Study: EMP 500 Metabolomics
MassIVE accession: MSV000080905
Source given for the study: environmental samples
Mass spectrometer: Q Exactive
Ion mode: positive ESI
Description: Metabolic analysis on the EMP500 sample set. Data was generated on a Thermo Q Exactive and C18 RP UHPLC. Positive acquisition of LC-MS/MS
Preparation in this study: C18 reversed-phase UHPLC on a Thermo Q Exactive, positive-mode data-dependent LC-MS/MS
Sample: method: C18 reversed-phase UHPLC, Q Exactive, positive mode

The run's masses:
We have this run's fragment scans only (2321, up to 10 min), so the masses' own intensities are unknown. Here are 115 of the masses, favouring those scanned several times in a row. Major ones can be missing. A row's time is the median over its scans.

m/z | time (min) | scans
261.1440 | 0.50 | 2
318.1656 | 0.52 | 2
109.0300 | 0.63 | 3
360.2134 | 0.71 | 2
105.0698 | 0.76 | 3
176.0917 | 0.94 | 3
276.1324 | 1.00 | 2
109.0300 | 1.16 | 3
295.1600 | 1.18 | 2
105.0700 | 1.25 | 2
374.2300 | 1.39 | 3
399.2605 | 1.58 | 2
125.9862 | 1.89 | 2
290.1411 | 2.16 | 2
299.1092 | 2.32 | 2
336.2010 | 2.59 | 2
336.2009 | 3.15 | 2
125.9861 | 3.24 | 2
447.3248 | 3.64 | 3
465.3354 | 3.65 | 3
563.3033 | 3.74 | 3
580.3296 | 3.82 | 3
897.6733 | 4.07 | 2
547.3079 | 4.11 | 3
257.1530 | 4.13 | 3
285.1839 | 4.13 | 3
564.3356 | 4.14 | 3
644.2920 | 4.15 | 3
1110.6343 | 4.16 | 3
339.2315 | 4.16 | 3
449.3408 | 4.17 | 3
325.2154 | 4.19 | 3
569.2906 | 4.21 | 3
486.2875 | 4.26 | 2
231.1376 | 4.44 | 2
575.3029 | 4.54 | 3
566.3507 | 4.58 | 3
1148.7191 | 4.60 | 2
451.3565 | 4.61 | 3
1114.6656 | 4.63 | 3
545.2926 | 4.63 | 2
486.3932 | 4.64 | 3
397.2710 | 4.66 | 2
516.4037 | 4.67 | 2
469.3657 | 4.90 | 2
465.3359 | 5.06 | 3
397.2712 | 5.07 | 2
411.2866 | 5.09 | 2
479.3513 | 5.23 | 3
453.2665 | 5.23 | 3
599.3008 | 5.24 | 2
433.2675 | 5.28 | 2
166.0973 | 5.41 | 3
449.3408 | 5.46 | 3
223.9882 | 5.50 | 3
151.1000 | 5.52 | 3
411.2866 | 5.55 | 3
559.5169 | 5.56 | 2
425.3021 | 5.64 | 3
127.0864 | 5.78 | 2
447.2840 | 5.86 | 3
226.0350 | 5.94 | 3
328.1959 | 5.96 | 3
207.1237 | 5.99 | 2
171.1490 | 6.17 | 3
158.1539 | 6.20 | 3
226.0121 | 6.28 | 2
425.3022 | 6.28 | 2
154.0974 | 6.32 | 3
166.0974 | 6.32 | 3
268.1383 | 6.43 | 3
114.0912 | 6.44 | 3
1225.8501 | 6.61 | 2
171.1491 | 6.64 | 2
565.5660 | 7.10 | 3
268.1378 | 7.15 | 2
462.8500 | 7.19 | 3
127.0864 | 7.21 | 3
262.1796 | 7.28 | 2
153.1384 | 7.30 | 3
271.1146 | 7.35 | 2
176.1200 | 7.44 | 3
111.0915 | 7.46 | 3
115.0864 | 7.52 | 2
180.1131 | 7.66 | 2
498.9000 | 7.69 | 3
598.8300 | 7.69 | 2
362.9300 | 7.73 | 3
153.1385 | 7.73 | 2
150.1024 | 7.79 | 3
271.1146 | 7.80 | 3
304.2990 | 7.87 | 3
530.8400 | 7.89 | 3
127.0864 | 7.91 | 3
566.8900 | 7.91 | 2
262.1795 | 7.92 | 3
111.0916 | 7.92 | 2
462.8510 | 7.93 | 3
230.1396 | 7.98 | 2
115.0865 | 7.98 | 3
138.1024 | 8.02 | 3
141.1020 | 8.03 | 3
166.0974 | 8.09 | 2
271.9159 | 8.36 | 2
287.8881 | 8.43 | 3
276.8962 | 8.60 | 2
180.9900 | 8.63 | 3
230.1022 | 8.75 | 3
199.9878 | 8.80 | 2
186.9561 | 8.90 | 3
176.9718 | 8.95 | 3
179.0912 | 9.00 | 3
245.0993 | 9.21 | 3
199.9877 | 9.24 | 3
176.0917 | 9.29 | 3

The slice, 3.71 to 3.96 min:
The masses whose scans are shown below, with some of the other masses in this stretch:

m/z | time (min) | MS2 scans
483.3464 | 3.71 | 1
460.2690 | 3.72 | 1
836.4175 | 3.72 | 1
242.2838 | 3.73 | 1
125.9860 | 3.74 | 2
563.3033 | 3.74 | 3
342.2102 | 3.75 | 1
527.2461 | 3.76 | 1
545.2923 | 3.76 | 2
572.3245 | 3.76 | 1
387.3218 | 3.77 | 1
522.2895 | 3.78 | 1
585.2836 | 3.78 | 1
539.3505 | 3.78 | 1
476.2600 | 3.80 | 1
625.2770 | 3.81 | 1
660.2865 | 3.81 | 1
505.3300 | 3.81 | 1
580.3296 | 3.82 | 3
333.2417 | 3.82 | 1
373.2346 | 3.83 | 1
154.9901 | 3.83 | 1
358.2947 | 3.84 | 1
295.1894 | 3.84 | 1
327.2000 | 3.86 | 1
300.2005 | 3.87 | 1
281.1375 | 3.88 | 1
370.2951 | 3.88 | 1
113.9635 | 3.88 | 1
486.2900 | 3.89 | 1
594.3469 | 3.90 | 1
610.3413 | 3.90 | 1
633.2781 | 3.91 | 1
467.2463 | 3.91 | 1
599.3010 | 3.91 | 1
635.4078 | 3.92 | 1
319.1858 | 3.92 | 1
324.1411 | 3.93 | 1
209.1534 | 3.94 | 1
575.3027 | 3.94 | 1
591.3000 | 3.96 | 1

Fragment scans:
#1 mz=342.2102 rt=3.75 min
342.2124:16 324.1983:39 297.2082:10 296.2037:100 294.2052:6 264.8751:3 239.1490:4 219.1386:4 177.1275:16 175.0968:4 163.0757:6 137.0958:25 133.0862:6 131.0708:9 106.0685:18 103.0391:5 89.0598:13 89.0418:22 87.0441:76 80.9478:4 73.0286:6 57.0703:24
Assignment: Best ion formula, uncertain: C18H32NO3S+. (p = 0.71)

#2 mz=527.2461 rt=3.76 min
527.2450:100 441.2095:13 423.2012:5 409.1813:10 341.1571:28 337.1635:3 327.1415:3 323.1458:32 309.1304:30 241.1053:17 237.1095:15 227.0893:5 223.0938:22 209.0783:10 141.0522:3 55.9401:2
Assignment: C24H40NaO11+; most likely C24H40O11 as [M+Na]+. No structure assigned. (p = 0.96)

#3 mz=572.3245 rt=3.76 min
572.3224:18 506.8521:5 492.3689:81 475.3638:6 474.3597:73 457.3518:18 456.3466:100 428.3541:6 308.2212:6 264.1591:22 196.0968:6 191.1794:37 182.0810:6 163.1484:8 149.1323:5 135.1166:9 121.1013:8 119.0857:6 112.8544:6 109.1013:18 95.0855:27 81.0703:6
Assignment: Losses from the precursor: SO3 to 492.3689. Small ions: 163.1484 C12H19+, 135.1166 C10H15+, 121.1013 C9H13+, 109.1013 C8H13+, 95.0855 C7H11+. Candidate ion formulas, none certain: C29H50NO8S+, score 0.59.

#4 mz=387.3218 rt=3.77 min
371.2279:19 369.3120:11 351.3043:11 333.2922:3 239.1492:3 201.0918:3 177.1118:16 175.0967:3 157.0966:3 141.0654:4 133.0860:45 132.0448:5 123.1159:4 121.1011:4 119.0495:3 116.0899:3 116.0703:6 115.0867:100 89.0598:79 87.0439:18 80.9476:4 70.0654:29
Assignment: C21H43N2O4+; most likely C21H42N2O4 as [M+H]+. No structure assigned. (p = 0.96) Class: Carboxylic acids and derivatives.

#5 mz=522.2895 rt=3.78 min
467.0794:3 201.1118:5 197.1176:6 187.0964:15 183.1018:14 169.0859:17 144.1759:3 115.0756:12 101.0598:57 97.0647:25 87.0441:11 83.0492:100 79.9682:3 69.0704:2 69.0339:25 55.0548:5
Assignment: Elutes with scan 2, and the two masses fit one molecule, C24H40O11, as [M+Na]+ there and [M+NH4]+ here. The ion is then C24H44NO11+.

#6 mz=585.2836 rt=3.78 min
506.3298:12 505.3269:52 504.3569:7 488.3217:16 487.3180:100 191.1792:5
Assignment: Losses from the precursor: SO3 to 505.3269. C31H46NaO7S+; most likely C31H46O7S as [M+Na]+. No structure assigned. (p = 0.89) Class: Prenol lipids.

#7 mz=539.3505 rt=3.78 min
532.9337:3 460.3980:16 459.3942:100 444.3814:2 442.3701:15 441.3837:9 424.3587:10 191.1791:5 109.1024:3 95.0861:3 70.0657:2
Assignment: Losses from the precursor: SO3 to 459.3942. C29H51N2O5S+; most likely C29H50N2O5S as [M+H]+. No structure assigned. (p = 0.71)

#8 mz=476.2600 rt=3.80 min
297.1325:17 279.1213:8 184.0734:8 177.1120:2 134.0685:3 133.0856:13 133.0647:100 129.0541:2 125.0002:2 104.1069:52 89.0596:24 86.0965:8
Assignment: Small ions: 104.1069 C5H14NO+, 89.0596 C4H9O2+, 86.0965 C5H12N+. Often a marker: 104.1069 (choline), 89.0596 (polyethylene glycol unit); isomers are possible. Candidate ion formulas, none certain: C24H39NNaO7+, score 0.10.

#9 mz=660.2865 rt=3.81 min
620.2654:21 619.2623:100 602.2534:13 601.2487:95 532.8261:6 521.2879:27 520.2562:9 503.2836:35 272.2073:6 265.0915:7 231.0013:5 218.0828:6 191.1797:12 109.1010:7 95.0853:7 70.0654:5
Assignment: Small ions: 109.1010 C8H13+, 95.0853 C7H11+.

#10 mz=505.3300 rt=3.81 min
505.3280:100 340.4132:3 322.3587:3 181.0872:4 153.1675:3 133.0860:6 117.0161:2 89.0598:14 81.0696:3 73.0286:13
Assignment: Small ions: 133.0860 C6H13O3+, 89.0598 C4H9O2+, 81.0696 C6H9+, 73.0286 C3H5O2+. Often a marker: 133.0860 (polyethylene glycol unit), 89.0598 (polyethylene glycol unit); isomers are possible.

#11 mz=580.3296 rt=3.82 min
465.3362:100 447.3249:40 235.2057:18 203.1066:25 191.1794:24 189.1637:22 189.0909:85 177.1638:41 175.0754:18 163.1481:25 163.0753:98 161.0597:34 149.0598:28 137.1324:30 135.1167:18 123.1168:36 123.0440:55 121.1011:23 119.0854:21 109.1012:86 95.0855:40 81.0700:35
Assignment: Comes out with scan 6, and together they fit one molecule, C31H46O7S, as [M+Na]+ there and [M+NH4]+ here. The ion is then C31H50NO7S+.

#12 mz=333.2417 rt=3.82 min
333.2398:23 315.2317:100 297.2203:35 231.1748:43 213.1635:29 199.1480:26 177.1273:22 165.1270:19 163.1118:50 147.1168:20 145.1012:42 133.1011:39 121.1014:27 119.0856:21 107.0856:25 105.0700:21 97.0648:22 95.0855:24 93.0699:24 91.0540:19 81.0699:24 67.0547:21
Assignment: Ion formula C21H33O3+; adduct and structure open. (p = 1.00)

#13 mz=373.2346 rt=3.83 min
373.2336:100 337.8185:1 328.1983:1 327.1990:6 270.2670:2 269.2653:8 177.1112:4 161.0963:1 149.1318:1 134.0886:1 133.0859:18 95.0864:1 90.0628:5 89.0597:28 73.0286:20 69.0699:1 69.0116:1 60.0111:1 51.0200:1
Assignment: Small ions: 149.1318 C11H17+, 133.0859 C6H13O3+, 89.0597 C4H9O2+, 73.0286 C3H5O2+. Often a marker: 133.0859 (polyethylene glycol unit), 89.0597 (polyethylene glycol unit); isomers are possible.

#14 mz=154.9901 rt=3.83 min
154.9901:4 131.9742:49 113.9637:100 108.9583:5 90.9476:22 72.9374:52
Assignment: Reads as inorganic or metal-containing ion. (p = 0.80)

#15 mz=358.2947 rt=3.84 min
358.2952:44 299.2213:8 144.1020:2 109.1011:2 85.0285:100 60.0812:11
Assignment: acylcarnitine; CAR 13:0; C20H39NO4; [M+H]+.

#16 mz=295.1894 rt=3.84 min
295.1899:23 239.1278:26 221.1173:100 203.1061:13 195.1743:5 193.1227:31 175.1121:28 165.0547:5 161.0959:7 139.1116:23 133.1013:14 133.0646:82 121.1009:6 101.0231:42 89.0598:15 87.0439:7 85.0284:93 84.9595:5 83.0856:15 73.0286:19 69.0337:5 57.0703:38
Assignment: Losses from the precursor: C4H8 to 239.1278. C17H27O4+; most likely C17H26O4 as [M+H]+. No structure assigned. (p = 0.86)

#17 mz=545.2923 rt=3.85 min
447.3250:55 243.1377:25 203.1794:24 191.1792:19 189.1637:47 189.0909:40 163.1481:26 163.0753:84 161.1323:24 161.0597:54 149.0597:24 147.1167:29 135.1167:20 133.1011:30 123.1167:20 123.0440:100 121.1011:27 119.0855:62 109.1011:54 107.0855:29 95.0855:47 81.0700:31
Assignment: Best ion formula, uncertain: C31H45O6S+. Another ion of the same compound would help confirm this. (p = 0.74)

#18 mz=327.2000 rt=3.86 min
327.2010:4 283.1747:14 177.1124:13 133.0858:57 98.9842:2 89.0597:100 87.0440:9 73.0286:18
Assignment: Likely heptaethylene glycol, OCCOCCOCCOCCOCCOCCOCCO (C14H30O8, [M+H]+). (p = 0.74). Class: Organooxygen compounds.
Structure candidates for C14H30O8 [M+H]+, most likely first: heptaethylene glycol, OCCOCCOCCOCCOCCOCCOCCO (0.74); not listed (0.26)

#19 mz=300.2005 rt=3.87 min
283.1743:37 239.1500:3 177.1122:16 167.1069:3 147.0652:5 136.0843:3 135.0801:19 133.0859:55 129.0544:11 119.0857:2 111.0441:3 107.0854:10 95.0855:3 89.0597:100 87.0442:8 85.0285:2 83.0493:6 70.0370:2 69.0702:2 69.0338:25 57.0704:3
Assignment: Losses from the precursor: NH3 to 283.1743. Likely Hexaethylene glycol, OCCOCCOCCOCCOCCOCCO (C12H26O7, [M+NH4]+). (p = 0.90). Class: Organooxygen compounds.
Structure candidates for C12H26O7 [M+NH4]+, most likely first: Hexaethylene glycol, OCCOCCOCCOCCOCCOCCO (0.90); not listed (0.10)

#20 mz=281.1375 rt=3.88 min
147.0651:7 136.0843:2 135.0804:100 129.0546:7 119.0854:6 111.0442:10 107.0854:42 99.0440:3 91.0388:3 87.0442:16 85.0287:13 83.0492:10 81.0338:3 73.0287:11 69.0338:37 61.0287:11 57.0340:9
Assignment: Ion formula C15H21O5+; adduct and structure open. (p = 1.00).
Structure candidates for C15H22O6 [M+H-H2O]+, most likely first: Cc1ccc(C2OC(CO)C(O)C(C(O)CO)O2)cc1C (0.27); Cc1ccc(C2OCC(O)C(C(O)C(O)CO)O2)cc1C (0.09); Cc1ccc(C2OCC(O)C(C(O)C(O)CO)O2)c(C)c1 (0.07); not listed (0.57)

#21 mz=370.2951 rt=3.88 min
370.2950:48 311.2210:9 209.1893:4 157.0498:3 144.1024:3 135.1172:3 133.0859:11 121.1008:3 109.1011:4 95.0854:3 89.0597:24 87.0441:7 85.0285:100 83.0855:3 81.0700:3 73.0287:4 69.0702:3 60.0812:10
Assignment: CAR 14:1, C21H39NO4, [M+H]+; acylcarnitine by its class-specific fragments.

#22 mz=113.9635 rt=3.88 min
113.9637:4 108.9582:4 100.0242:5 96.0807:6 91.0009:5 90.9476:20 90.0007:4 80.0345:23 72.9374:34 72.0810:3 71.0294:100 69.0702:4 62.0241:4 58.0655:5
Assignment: No confident match or formula.

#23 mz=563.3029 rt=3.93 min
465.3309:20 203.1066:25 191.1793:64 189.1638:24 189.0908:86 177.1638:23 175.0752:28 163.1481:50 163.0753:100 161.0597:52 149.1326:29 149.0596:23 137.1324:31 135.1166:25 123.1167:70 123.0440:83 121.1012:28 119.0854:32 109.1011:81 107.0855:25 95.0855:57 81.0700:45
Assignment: Comes out with scan 6, and together they fit one molecule, C31H46O7S, as [M+Na]+ there and [M+H]+ here. So this ion is probably C31H47O7S+.

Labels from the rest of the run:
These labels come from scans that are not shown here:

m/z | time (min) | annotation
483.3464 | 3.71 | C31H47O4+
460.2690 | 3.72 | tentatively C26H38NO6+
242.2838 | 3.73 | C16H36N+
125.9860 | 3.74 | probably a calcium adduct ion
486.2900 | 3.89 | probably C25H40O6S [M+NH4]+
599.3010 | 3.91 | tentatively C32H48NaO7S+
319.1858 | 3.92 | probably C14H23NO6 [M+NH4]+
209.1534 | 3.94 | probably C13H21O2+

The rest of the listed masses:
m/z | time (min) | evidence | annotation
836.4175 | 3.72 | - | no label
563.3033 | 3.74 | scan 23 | probably C31H46O7S [M+H]+
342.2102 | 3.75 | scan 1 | tentatively C18H32NO3S+
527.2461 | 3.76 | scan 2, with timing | probably [M+Na]+ of the molecule that gives 522.2895 (C24H40O11)
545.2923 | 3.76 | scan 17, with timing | probably [M+H-H2O]+ of the molecule that gives 563.3033 (C31H46O7S)
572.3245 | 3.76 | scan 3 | no label
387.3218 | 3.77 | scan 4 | probably C21H42N2O4 [M+H]+
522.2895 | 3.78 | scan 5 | probably C24H40O11 [M+NH4]+
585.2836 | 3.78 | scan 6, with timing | probably [M+Na]+ of the molecule that gives 563.3033 (C31H46O7S)
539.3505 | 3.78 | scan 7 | probably C29H50N2O5S [M+H]+
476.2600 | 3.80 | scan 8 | no label
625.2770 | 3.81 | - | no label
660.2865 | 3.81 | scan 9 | no label
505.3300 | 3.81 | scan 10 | no label
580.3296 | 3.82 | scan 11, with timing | probably [M+NH4]+ of the molecule that gives 563.3033 (C31H46O7S)
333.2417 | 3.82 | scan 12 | C21H33O3+
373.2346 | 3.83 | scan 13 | no label
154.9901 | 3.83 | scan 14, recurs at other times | probably an inorganic or metal-containing ion (perhaps background, or a peak's tail)
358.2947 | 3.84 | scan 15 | CAR 13:0, C20H39NO4 [M+H]+
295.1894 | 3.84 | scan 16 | probably C17H26O4 [M+H]+
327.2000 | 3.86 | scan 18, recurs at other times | likely heptaethylene glycol, C14H30O8 [M+H]+, usually a lab contaminant (perhaps background, or a peak's tail)
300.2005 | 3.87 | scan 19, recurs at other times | likely Hexaethylene glycol, C12H26O7 [M+NH4]+, usually a lab contaminant (perhaps background, or a peak's tail)
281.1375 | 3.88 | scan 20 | C15H21O5+
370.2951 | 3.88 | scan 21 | CAR 14:1, C21H39NO4 [M+H]+
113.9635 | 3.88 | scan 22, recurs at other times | no label (perhaps background, or a peak's tail)
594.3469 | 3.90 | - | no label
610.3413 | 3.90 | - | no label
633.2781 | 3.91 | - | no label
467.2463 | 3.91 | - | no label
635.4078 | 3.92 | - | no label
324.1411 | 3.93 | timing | probably [M+Na]+ of the molecule that gives 319.1858 (C14H23NO6)
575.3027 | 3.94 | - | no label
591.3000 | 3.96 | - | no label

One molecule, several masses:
- At 3.74 min, 4 masses probably come from one molecule, C31H46O7S: 563.3033 [M+H]+, 585.2836 [M+Na]+, 580.3296 [M+NH4]+ and 545.2923 [M+H-H2O]+.
- At 3.78 min, 2 masses probably come from one molecule, C24H40O11: 522.2895 [M+NH4]+ and 527.2461 [M+Na]+.
- At 3.92 min, 2 masses probably come from one molecule, C14H23NO6: 319.1858 [M+NH4]+ and 324.1411 [M+Na]+.